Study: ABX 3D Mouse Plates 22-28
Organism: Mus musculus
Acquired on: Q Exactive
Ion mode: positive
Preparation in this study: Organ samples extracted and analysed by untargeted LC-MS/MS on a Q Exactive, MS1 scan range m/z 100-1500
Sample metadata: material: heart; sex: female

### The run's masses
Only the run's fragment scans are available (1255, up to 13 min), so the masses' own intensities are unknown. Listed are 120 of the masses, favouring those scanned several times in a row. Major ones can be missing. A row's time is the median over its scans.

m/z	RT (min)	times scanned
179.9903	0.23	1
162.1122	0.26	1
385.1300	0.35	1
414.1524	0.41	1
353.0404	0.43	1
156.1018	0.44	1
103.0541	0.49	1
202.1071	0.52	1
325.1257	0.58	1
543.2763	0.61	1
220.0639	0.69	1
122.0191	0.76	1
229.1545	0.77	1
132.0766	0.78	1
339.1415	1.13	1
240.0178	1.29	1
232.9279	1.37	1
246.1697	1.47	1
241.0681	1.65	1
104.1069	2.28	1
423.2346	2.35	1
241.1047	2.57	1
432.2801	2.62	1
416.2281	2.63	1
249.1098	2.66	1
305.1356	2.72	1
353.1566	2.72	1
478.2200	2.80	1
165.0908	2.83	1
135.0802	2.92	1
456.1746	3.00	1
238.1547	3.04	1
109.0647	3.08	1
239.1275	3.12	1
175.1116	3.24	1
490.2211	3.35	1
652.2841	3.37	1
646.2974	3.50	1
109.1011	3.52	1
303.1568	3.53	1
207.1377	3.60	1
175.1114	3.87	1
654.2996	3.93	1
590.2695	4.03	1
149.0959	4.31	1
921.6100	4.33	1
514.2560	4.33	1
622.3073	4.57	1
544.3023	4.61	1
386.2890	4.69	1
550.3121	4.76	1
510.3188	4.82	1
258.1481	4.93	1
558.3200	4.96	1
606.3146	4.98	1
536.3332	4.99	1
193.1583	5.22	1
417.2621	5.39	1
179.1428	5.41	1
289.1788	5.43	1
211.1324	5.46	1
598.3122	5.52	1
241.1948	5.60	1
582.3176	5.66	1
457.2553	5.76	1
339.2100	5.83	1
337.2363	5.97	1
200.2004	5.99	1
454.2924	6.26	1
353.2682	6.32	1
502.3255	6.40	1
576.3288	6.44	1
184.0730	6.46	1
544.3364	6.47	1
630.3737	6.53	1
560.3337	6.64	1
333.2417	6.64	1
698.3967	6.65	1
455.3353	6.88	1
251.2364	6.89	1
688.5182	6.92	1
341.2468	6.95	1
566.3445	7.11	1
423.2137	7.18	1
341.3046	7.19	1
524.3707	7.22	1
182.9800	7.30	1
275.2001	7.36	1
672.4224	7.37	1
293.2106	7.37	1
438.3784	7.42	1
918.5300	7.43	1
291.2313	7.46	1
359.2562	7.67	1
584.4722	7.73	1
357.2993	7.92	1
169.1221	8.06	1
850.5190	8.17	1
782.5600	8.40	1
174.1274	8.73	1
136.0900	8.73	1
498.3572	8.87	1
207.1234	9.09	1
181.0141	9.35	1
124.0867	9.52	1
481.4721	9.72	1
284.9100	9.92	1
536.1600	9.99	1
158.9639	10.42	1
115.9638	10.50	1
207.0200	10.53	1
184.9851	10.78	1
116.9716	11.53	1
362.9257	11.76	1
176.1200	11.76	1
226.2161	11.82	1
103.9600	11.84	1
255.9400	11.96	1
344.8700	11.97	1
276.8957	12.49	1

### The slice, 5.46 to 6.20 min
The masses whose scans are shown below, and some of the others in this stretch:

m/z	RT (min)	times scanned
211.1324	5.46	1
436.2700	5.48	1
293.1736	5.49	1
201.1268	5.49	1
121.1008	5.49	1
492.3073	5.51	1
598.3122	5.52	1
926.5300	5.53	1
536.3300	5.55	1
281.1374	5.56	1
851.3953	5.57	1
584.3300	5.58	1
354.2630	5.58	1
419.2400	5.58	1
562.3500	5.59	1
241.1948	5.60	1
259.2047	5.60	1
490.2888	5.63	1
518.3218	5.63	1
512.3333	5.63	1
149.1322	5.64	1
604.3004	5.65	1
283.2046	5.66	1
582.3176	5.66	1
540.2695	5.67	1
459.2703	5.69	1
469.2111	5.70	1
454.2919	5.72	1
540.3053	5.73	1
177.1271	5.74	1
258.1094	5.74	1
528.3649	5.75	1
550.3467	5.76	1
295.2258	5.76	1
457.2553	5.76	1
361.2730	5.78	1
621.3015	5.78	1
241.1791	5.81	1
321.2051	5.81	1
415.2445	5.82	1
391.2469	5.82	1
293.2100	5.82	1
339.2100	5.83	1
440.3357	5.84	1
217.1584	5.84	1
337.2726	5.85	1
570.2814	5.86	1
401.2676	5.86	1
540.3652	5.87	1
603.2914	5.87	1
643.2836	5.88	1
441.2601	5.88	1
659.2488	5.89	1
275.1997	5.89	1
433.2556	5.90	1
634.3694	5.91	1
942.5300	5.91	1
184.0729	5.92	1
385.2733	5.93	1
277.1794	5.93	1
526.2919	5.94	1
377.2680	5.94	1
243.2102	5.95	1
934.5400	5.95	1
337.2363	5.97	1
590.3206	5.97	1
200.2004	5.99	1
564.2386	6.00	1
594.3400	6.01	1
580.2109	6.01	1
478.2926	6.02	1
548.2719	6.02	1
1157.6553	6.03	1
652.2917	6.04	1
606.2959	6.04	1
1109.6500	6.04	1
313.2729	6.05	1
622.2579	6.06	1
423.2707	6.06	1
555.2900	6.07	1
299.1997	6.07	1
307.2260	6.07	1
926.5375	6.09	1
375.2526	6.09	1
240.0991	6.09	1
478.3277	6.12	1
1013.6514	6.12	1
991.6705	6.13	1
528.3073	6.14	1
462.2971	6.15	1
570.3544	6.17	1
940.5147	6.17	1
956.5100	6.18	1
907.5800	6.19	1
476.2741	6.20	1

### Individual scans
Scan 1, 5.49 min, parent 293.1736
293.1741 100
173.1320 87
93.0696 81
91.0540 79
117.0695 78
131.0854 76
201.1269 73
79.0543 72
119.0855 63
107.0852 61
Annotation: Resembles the [M+H]+ spectrum of 3-methylidene-4-[(E)-3-methyl-4-(4-methyl-5-oxooxolan-2-yl)but-2-enyl]oxolan-2-one (C=C1C(=O)OCC1CC=C(C)CC1CC(C)C(=O)O1, m/z 265.1434); the precursor differs by +C2H4. Likely C17H24O4, observed as [M+H]+. Treat the relationship as a lead only.
Peak assignments: 79.0543 = C6H7+; 91.0540 = C7H7+; 93.0696 = C7H9+; 107.0852 = C8H11+ (C9H14O4 lost); 117.0695 = C9H9+ (C8H16O4 lost); 119.0855 = C9H11+ (C8H14O4 lost); 131.0854 = C10H11+ (C7H14O4 lost); 173.1320 = C13H17+ (C4H8O4 lost); 201.1269 = C14H17O+ (C3H8O3 lost); 293.1741 = precursor

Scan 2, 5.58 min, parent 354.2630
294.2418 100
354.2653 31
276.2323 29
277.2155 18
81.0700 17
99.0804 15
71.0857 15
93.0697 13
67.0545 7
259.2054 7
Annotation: The ion is C20H36NO4+.
Peak assignments: 67.0545 = C5H7+; 71.0857 = C5H11+; 81.0700 = C6H9+; 93.0697 = C7H9+; 99.0804 = C6H11O+; 259.2054 = C18H27O+; 276.2323 = C18H30NO+ (C2H6O3 lost); 277.2155 = C18H29O2+ (C2H7NO2 lost); 294.2418 = C18H32NO2+ (C2H4O2 lost); 354.2653 = precursor

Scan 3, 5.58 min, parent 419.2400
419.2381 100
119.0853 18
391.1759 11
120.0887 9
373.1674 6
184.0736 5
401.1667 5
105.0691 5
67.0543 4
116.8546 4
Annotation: Low-mass fragments fit 119.0853 C9H11+, 67.0543 C5H7+. No formula scored well. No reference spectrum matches.

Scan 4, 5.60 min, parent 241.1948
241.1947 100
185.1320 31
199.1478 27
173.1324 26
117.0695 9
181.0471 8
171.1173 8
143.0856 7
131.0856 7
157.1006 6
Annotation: The ion is C18H25+.
Peak assignments: 117.0695 = C9H9+ (C9H16 lost); 131.0856 = C10H11+ (C8H14 lost); 143.0856 = C11H11+ (C7H14 lost); 157.1006 = C12H13+ (C6H12 lost); 171.1173 = C13H15+ (C5H10 lost); 173.1324 = C13H17+ (C5H8 lost); 185.1320 = C14H17+ (C4H8 lost); 199.1478 = C15H19+ (C3H6 lost); 241.1947 = precursor

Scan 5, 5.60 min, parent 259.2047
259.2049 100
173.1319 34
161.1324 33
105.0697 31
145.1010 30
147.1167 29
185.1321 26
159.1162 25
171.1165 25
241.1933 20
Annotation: The ion is C18H27O+. Class: Fatty Acyls.
Peak assignments: 105.0697 = C8H9+ (C10H18O lost); 145.1010 = C11H13+ (C7H14O lost); 147.1167 = C11H15+ (C7H12O lost); 159.1162 = C12H15+ (C6H12O lost); 161.1324 = C12H17+ (C6H10O lost); 171.1165 = C13H15+ (C5H12O lost); 173.1319 = C13H17+ (C5H10O lost); 185.1321 = C14H17+ (C4H10O lost); 259.2049 = precursor

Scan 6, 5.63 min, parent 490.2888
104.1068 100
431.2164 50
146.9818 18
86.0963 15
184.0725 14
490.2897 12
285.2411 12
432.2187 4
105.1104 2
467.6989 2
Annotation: LPC 14:0, C22H46NO7P, [M+Na]+ (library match). Branching and the place of the chain on the backbone are not determined. Class: lysophosphatidylcholine.
Peak assignments: 86.0963 = C5H12N+; 104.1068 = C5H14NO+; 146.9818 = C2H5NaO4P+; 285.2411 = C17H33O3+; 431.2164 = C19H37NaO7P+ (C3H9N lost); 490.2897 = precursor

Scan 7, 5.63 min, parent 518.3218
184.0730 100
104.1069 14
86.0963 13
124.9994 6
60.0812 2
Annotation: LPC 18:3, C26H48NO7P, [M+H]+; lysophosphatidylcholine by its class-specific fragments.
Peak assignments: 86.0963 = C5H12N+; 104.1069 = C5H14NO+; 124.9994 = C2H6O4P+; 184.0730 = C5H15NO4P+

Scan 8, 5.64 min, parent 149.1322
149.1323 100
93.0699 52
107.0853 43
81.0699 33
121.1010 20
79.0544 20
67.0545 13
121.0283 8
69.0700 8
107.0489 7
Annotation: The ion is C11H17+.
Peak assignments: 67.0545 = C5H7+ (C6H10 lost); 69.0700 = C5H9+ (C6H8 lost); 79.0544 = C6H7+ (C5H10 lost); 81.0699 = C6H9+ (C5H8 lost); 93.0699 = C7H9+ (C4H8 lost); 107.0853 = C8H11+ (C3H6 lost); 121.1010 = C9H13+ (C2H4 lost); 149.1323 = precursor

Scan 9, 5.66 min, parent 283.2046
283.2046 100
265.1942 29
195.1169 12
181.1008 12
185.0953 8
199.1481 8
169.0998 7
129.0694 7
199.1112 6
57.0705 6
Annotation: The ion is C20H27O+.
Peak assignments: 57.0705 = C4H9+; 129.0694 = C10H9+ (C10H18O lost); 181.1008 = C14H13+ (C6H14O lost); 185.0953 = C13H13O+ (C7H14 lost); 195.1169 = C15H15+ (C5H12O lost); 199.1112 = C14H15O+ (C6H12 lost); 199.1481 = C15H19+ (C5H8O lost); 265.1942 = C20H25+ (H2O lost); 283.2046 = precursor

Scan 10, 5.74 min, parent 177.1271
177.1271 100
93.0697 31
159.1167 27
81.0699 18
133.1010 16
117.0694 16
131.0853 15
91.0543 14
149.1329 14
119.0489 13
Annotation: The ion is C12H17O+.
Peak assignments: 81.0699 = C6H9+ (C6H8O lost); 91.0543 = C7H7+ (C5H10O lost); 93.0697 = C7H9+ (C5H8O lost); 117.0694 = C9H9+ (C3H8O lost); 119.0489 = C8H7O+ (C4H10 lost); 131.0853 = C10H11+ (C2H6O lost); 133.1010 = C10H13+ (C2H4O lost); 149.1329 = C11H17+ (CO lost); 159.1167 = C12H15+ (H2O lost); 177.1271 = precursor

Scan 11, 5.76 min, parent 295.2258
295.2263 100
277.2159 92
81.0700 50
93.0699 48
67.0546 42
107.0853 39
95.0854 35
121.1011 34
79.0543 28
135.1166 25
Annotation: The ion is C18H31O3+.
Peak assignments: 67.0546 = C5H7+; 79.0543 = C6H7+; 81.0700 = C6H9+; 93.0699 = C7H9+; 95.0854 = C7H11+; 107.0853 = C8H11+ (C10H20O3 lost); 121.1011 = C9H13+ (C9H18O3 lost); 135.1166 = C10H15+ (C8H16O3 lost); 277.2159 = C18H29O2+ (H2O lost); 295.2263 = precursor

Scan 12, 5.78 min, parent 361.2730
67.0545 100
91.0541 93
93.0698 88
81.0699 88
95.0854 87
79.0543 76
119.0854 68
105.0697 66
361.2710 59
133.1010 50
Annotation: The ion is C23H37O3+.
Peak assignments: 67.0545 = C5H7+; 79.0543 = C6H7+; 81.0699 = C6H9+; 91.0541 = C7H7+; 93.0698 = C7H9+; 95.0854 = C7H11+; 105.0697 = C8H9+; 119.0854 = C9H11+; 133.1010 = C10H13+; 361.2710 = precursor

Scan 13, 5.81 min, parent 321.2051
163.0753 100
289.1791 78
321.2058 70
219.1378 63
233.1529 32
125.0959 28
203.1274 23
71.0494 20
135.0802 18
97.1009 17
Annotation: The ion is C19H29O4+. Possibly formed in the source.
Peak assignments: 71.0494 = C4H7O+; 97.1009 = C7H13+; 125.0959 = C8H13O+ (C11H16O3 lost); 135.0802 = C9H11O+ (C10H18O3 lost); 163.0753 = C10H11O2+ (C9H18O2 lost); 203.1274 = C10H19O4+ (C9H10 lost); 219.1378 = C14H19O2+ (C5H10O2 lost); 233.1529 = C15H21O2+ (C4H8O2 lost); 289.1791 = C18H25O3+ (CH4O lost); 321.2058 = precursor

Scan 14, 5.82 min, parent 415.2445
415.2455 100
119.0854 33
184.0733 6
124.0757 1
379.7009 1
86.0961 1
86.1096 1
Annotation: The ion is C23H36NaO5+. Another ion of the same compound would help confirm this.
Peak assignments: 119.0854 = C9H11+; 415.2455 = precursor

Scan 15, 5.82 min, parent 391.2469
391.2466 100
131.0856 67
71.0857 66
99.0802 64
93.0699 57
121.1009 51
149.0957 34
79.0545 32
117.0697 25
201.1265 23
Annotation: The ion is C23H35O5+.
Peak assignments: 71.0857 = C5H11+; 79.0545 = C6H7+; 93.0699 = C7H9+; 99.0802 = C6H11O+; 117.0697 = C9H9+; 121.1009 = C9H13+; 131.0856 = C10H11+; 149.0957 = C10H13O+; 201.1265 = C14H17O+ (C9H18O4 lost); 391.2466 = precursor

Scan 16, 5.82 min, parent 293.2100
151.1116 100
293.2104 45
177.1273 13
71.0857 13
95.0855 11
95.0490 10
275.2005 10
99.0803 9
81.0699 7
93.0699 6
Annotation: The ion is C18H29O3+.
Peak assignments: 71.0857 = C5H11+; 81.0699 = C6H9+; 93.0699 = C7H9+; 95.0490 = C6H7O+ (C12H22O2 lost); 95.0855 = C7H11+ (C11H18O3 lost); 99.0803 = C6H11O+ (C12H18O2 lost); 151.1116 = C10H15O+ (C8H14O2 lost); 177.1273 = C12H17O+ (C6H12O2 lost); 275.2005 = C18H27O2+ (H2O lost); 293.2104 = precursor

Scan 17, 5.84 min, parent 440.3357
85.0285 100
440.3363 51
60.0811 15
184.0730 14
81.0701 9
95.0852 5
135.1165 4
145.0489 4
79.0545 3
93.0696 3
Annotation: [M+H]+ of CAR 18:2;O, C25H45NO5 (rule-based lipid annotation).
Peak assignments: 60.0811 = C3H10N+; 81.0701 = C6H9+; 85.0285 = C4H5O2+; 95.0852 = C7H11+; 135.1165 = C10H15+; 440.3363 = precursor

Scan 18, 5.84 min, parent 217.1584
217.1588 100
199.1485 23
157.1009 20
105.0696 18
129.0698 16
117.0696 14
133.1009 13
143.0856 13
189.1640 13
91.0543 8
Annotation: The ion is C15H21O+.
Peak assignments: 91.0543 = C7H7+ (C8H14O lost); 105.0696 = C8H9+ (C7H12O lost); 117.0696 = C9H9+ (C6H12O lost); 129.0698 = C10H9+ (C5H12O lost); 133.1009 = C10H13+ (C5H8O lost); 143.0856 = C11H11+ (C4H10O lost); 157.1009 = C12H13+ (C3H8O lost); 189.1640 = C14H21+ (CO lost); 199.1485 = C15H19+ (H2O lost); 217.1588 = precursor

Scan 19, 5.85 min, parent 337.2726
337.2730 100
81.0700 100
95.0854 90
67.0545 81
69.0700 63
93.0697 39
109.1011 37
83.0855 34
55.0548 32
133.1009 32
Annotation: The ion is C21H37O3+.
Peak assignments: 55.0548 = C4H7+; 67.0545 = C5H7+; 69.0700 = C5H9+; 81.0700 = C6H9+; 83.0855 = C6H11+; 93.0697 = C7H9+; 95.0854 = C7H11+; 109.1011 = C8H13+; 133.1009 = C10H13+; 337.2730 = precursor

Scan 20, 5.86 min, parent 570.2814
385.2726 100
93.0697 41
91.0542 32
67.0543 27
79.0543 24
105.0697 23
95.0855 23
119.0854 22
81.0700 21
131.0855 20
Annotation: C28H44NO9P, [M+H]+: LPS 22:6 or an isomer (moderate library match). Double-bond position and branching are not determined. Class: lysophosphatidylserine.
Peak assignments: 91.0542 = C7H7+; 93.0697 = C7H9+; 95.0855 = C7H11+; 105.0697 = C8H9+; 119.0854 = C9H11+; 131.0855 = C10H11+; 385.2726 = C25H37O3+ (C3H8NO6P lost)

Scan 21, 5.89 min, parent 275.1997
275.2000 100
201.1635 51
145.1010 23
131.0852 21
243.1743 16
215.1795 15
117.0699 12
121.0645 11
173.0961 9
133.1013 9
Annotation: The ion is C18H27O2+.
Peak assignments: 117.0699 = C9H9+ (C9H18O2 lost); 121.0645 = C8H9O+ (C10H18O lost); 131.0852 = C10H11+ (C8H16O2 lost); 133.1013 = C10H13+ (C8H14O2 lost); 145.1010 = C11H13+ (C7H14O2 lost); 173.0961 = C12H13O+ (C6H14O lost); 201.1635 = C15H21+ (C3H6O2 lost); 215.1795 = C16H23+ (C2H4O2 lost); 243.1743 = C17H23O+ (CH4O lost); 275.2000 = precursor

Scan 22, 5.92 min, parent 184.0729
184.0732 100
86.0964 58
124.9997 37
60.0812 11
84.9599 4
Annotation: The ion is C5H15NO4P+. Possibly formed in the source.
Peak assignments: 60.0812 = C3H10N+ (C2H5O4P lost); 86.0964 = C5H12N+ (H3PO4 lost); 124.9997 = C2H6O4P+ (C3H9N lost); 184.0732 = precursor

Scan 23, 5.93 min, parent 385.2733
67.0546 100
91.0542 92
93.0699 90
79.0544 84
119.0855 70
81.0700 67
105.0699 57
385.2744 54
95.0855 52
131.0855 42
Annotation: The ion is C25H37O3+.
Peak assignments: 67.0546 = C5H7+; 79.0544 = C6H7+; 81.0700 = C6H9+; 91.0542 = C7H7+; 93.0699 = C7H9+; 95.0855 = C7H11+; 105.0699 = C8H9+; 119.0855 = C9H11+; 131.0855 = C10H11+; 385.2744 = precursor

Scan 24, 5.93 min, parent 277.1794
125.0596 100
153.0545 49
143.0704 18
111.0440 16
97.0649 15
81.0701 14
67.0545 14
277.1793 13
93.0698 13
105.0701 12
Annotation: The ion is C17H25O3+.
Peak assignments: 67.0545 = C5H7+; 81.0701 = C6H9+ (C11H16O3 lost); 93.0698 = C7H9+ (C10H16O3 lost); 97.0649 = C6H9O+ (C11H16O2 lost); 105.0701 = C8H9+ (C9H16O3 lost); 111.0440 = C6H7O2+ (C11H18O lost); 125.0596 = C7H9O2+ (C10H16O lost); 143.0704 = C7H11O3+ (C10H14 lost); 153.0545 = C8H9O3+ (C9H16 lost); 277.1793 = precursor

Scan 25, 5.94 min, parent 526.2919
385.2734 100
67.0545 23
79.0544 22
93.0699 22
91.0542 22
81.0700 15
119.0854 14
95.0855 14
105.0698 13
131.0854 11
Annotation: The ion is C27H45NO7P+. Class: Glycerophospholipids.
Peak assignments: 67.0545 = C5H7+; 79.0544 = C6H7+; 81.0700 = C6H9+; 91.0542 = C7H7+; 93.0699 = C7H9+; 95.0855 = C7H11+; 105.0698 = C8H9+; 119.0854 = C9H11+; 131.0854 = C10H11+; 385.2734 = C25H37O3+ (C2H8NO4P lost)

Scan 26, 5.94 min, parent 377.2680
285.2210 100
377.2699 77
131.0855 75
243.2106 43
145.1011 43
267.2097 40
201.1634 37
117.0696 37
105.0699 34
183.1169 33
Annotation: The ion is C23H37O4+.
Peak assignments: 105.0699 = C8H9+; 117.0696 = C9H9+; 131.0855 = C10H11+; 145.1011 = C11H13+; 183.1169 = C14H15+; 201.1634 = C15H21+ (C8H16O4 lost); 243.2106 = C18H27+ (C5H10O4 lost); 267.2097 = C20H27+; 285.2210 = C20H29O+ (C3H8O3 lost); 377.2699 = precursor

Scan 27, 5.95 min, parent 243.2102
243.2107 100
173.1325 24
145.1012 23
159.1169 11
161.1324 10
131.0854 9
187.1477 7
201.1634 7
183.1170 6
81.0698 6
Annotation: The ion is C18H27+.
Peak assignments: 81.0698 = C6H9+ (C12H18 lost); 131.0854 = C10H11+ (C8H16 lost); 145.1012 = C11H13+ (C7H14 lost); 159.1169 = C12H15+ (C6H12 lost); 161.1324 = C12H17+ (C6H10 lost); 173.1325 = C13H17+ (C5H10 lost); 187.1477 = C14H19+ (C4H8 lost); 201.1634 = C15H21+ (C3H6 lost); 243.2107 = precursor

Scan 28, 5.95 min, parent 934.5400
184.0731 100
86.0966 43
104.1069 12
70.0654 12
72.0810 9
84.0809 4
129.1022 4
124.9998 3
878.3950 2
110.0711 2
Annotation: Low-mass fragments fit 104.1069 C5H14NO+, 86.0966 C5H12N+, 72.0810 C4H10N+, 70.0654 C4H8N+. No formula scored well. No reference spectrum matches.

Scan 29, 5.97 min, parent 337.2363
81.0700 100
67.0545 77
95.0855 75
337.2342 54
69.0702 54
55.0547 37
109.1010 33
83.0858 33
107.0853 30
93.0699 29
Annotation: The ion is C20H33O4+.
Peak assignments: 55.0547 = C4H7+; 67.0545 = C5H7+; 69.0702 = C5H9+; 81.0700 = C6H9+; 83.0858 = C6H11+; 93.0699 = C7H9+; 95.0855 = C7H11+; 107.0853 = C8H11+; 109.1010 = C8H13+; 337.2342 = precursor

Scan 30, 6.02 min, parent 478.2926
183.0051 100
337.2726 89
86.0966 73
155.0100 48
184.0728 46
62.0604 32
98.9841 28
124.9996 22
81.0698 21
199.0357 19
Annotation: The ion is C23H45NO7P+. Class: Glycerophospholipids.
Peak assignments: 62.0604 = C2H8NO+; 81.0698 = C6H9+; 86.0966 = C5H12N+; 98.9841 = H4O4P+; 124.9996 = C2H6O4P+; 155.0100 = C3H8O5P+; 183.0051 = C4H8O6P+; 184.0728 = C5H15NO4P+; 199.0357 = C5H12O6P+; 337.2726 = C21H37O3+ (C2H8NO4P lost)

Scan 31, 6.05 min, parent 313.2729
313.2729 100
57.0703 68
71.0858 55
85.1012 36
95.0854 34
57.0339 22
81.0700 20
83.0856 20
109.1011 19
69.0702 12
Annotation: The ion is C19H37O3+. Class: Glycerolipids.
Peak assignments: 57.0339 = C3H5O+; 57.0703 = C4H9+; 69.0702 = C5H9+; 71.0858 = C5H11+; 81.0700 = C6H9+; 83.0856 = C6H11+; 85.1012 = C6H13+; 95.0854 = C7H11+; 109.1011 = C8H13+; 313.2729 = precursor

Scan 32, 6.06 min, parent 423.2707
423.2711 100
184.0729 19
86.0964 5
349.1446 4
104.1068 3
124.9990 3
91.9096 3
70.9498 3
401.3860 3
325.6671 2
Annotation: Low-mass fragments fit 104.1068 C5H14NO+, 86.0964 C5H12N+. Possible markers: 104.1068 (choline). No formula scored well. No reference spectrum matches.

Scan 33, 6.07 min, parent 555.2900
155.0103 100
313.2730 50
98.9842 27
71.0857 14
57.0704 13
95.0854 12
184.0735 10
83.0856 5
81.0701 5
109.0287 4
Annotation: A weak lead: LPI 16:0, C25H49O12P, [M+H-H2O]+.
Peak assignments: 57.0704 = C4H9+; 71.0857 = C5H11+; 81.0701 = C6H9+; 83.0856 = C6H11+; 95.0854 = C7H11+; 98.9842 = H4O4P+; 109.0287 = C6H5O2+; 155.0103 = C3H8O5P+; 313.2730 = C19H37O3+

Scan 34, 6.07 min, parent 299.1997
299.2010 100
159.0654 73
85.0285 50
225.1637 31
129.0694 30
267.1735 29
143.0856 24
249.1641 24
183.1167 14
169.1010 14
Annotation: The ion is C20H27O2+. This scan alone may not settle the call.
Peak assignments: 85.0285 = C4H5O2+; 129.0694 = C10H9+ (C10H18O2 lost); 143.0856 = C11H11+ (C9H16O2 lost); 169.1010 = C13H13+ (C7H14O2 lost); 183.1167 = C14H15+ (C6H12O2 lost); 225.1637 = C17H21+ (C3H6O2 lost); 249.1641 = C19H21+; 267.1735 = C19H23O+ (CH4O lost); 299.2010 = precursor

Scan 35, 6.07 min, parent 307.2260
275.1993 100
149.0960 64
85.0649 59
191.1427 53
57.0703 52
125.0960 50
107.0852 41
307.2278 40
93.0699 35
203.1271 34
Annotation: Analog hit: FA 18:3;O2 | [M+H-H2O]+ | delta +14.0157 | +CH2. Ion formula C19H31O3+. Likely change: one more CH2 (methylated form or homolog). The link is tentative.
Peak assignments: 85.0649 = C5H9O+; 93.0699 = C7H9+; 107.0852 = C8H11+; 125.0960 = C8H13O+ (C11H18O2 lost); 149.0960 = C10H13O+ (C9H18O2 lost); 191.1427 = C13H19O+ (C6H12O2 lost); 275.1993 = C18H27O2+ (CH4O lost); 307.2278 = precursor

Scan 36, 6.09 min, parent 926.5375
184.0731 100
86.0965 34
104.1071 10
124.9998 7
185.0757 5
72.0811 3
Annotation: Low-mass fragments fit 104.1071 C5H14NO+, 86.0965 C5H12N+. No formula scored well. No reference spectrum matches.

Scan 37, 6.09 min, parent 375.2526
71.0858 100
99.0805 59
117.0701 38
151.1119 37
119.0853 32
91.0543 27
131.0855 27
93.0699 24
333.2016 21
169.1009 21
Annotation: The ion is C23H35O4+.
Peak assignments: 71.0858 = C5H11+; 91.0543 = C7H7+; 93.0699 = C7H9+; 99.0805 = C6H11O+; 117.0701 = C9H9+; 119.0853 = C9H11+; 131.0855 = C10H11+; 151.1119 = C10H15O+; 169.1009 = C13H13+

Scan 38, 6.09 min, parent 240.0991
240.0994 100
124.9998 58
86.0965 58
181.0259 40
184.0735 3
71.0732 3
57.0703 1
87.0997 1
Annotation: Tentatively C[N+](C)(C)CCOP(=O)(O)OCCC=O or a related isomer (C8H19NO5P, [M]+). Class: Organic phosphoric acids and derivatives.
Peak assignments: 86.0965 = C5H12N+ (C3H7O5P lost); 124.9998 = C2H6O4P+ (C6H13NO lost); 181.0259 = C5H10O5P+ (C3H9N lost); 184.0735 = C5H15NO4P+ (C3H4O lost); 240.0994 = precursor

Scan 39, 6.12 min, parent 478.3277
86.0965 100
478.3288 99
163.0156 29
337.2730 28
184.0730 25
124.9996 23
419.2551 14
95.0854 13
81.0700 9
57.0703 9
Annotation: Probably LPC 16:0, C24H50NO7P, as [M+H-H2O]+.
Peak assignments: 57.0703 = C4H9+; 81.0700 = C6H9+; 86.0965 = C5H12N+; 95.0854 = C7H11+; 124.9996 = C2H6O4P+; 163.0156 = C5H8O4P+; 184.0730 = C5H15NO4P+; 337.2730 = C21H37O3+; 419.2551 = C21H40O6P+ (C3H9N lost); 478.3288 = precursor

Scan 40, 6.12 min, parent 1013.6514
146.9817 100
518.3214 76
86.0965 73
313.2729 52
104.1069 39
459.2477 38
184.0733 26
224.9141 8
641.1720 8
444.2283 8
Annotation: Elutes with scan 39, and together they fit one molecule, C24H50NO7P, as [M+H-H2O]+ there and [2M+Na]+ here. The ion is then C48H100N2NaO14P2+.
Peak assignments: 86.0965 = C5H12N+; 104.1069 = C5H14NO+; 146.9817 = C2H5NaO4P+; 518.3214 = C24H50NNaO7P+

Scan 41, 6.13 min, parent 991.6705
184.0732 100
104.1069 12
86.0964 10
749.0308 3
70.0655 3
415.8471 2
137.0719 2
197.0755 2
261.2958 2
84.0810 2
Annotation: Tentative composition C48H101N2O14P2+.
Peak assignments: 86.0964 = C5H12N+; 104.1069 = C5H14NO+; 184.0732 = C5H15NO4P+

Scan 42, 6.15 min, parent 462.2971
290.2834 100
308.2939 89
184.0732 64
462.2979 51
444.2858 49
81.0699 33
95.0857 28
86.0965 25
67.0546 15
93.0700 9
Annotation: The ion is C23H45NO6P+. Class: Glycerophospholipids.
Peak assignments: 67.0546 = C5H7+; 81.0699 = C6H9+; 86.0965 = C5H12N+; 93.0700 = C7H9+; 95.0857 = C7H11+; 184.0732 = C5H15NO4P+; 290.2834 = C20H36N+ (C3H9O6P lost); 308.2939 = C20H38NO+ (C3H7O5P lost); 444.2858 = C23H43NO5P+ (H2O lost); 462.2979 = precursor

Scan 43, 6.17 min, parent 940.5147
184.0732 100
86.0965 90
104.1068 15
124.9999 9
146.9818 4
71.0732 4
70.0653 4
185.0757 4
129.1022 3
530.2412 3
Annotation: Low-mass fragments fit 104.1068 C5H14NO+, 86.0965 C5H12N+. No formula scored well. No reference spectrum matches.

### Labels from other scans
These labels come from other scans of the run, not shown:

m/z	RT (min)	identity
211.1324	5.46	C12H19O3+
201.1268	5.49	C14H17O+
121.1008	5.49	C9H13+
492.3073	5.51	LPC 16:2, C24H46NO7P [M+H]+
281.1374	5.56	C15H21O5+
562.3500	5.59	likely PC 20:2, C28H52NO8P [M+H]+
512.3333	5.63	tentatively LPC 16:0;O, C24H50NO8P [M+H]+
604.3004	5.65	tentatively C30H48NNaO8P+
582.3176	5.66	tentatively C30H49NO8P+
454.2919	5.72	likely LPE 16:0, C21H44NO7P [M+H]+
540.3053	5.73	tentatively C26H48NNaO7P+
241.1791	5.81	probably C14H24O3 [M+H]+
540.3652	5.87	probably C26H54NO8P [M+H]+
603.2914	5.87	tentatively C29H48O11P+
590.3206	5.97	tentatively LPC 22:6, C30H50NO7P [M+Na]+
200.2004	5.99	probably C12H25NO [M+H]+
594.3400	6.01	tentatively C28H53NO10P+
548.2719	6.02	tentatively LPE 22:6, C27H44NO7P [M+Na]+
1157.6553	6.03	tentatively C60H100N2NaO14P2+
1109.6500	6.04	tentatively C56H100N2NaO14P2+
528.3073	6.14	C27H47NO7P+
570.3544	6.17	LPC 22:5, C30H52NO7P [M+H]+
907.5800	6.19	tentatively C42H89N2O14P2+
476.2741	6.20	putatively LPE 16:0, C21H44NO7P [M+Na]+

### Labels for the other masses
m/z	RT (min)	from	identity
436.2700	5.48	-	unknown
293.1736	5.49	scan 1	probably C17H24O4 [M+H]+
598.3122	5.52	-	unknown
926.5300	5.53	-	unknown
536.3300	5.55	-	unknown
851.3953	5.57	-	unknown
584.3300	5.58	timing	probably [M+Na]+ of the molecule that gives 562.3500 (likely PC 20:2)
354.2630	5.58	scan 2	C20H36NO4+
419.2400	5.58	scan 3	unknown
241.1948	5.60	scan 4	C18H25+
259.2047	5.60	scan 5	C18H27O+
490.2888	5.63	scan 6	putatively LPC 14:0, C22H46NO7P [M+Na]+
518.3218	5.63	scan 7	LPC 18:3, C26H48NO7P [M+H]+
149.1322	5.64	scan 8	C11H17+
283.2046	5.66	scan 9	C20H27O+
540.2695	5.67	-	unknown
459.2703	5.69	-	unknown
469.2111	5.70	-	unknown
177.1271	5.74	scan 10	C12H17O+
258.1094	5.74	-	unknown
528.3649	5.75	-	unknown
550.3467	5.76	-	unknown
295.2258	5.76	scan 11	C18H31O3+
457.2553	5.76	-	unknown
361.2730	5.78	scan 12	C23H37O3+
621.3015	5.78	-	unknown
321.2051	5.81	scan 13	C19H29O4+
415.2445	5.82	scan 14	probably C23H36NaO5+
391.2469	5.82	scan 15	C23H35O5+
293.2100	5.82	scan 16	C18H29O3+
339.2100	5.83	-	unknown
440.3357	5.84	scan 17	CAR 18:2;O, C25H45NO5 [M+H]+
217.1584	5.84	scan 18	C15H21O+
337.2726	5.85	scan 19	C21H37O3+
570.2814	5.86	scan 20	tentatively LPS 22:6 or an isomer, C28H44NO9P [M+H]+
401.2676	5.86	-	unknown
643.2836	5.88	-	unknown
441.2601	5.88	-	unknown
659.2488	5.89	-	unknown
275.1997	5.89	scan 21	C18H27O2+
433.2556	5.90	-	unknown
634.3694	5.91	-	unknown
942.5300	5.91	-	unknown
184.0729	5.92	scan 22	C5H15NO4P+
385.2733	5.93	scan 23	C25H37O3+
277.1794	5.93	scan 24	C17H25O3+
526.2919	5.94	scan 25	C27H45NO7P+
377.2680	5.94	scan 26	C23H37O4+
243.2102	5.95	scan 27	C18H27+
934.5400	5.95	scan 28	unknown
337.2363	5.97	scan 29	C20H33O4+
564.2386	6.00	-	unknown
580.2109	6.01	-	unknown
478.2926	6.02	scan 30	C23H45NO7P+
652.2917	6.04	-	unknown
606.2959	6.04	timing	probably [M+K]+ of the molecule that gives 590.3206 (tentatively LPC 22:6)
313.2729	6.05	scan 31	C19H37O3+
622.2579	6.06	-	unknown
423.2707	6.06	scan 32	unknown
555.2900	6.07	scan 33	tentatively LPI 16:0, C25H49O12P [M+H-H2O]+
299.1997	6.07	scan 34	probably C20H27O2+
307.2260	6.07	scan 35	C19H31O3+
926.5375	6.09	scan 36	unknown
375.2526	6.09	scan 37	C23H35O4+
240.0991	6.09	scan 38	tentatively C[N+](C)(C)CCOP(=O)(O)OCCC=O or an isomer, C8H19NO5P [M]+
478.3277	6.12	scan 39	likely LPC 16:0, C24H50NO7P [M+H-H2O]+
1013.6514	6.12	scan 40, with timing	probably [2M+Na]+ of the molecule that gives 478.3277 (likely LPC 16:0)
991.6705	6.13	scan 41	tentatively C48H101N2O14P2+
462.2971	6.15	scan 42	C23H45NO6P+
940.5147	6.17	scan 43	unknown
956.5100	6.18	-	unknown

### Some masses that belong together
- At 5.59 min, 2 masses probably come from one molecule, likely PC 20:2 (C28H52NO8P): 562.3500 [M+H]+ and 584.3300 [M+Na]+.
- At 5.97 min, 2 masses probably come from one molecule, tentatively LPC 22:6 (C30H50NO7P): 590.3206 [M+Na]+ and 606.2959 [M+K]+.
- At 6.12 min, 2 masses probably come from one molecule, likely LPC 16:0 (C24H50NO7P): 478.3277 [M+H-H2O]+ and 1013.6514 [2M+Na]+.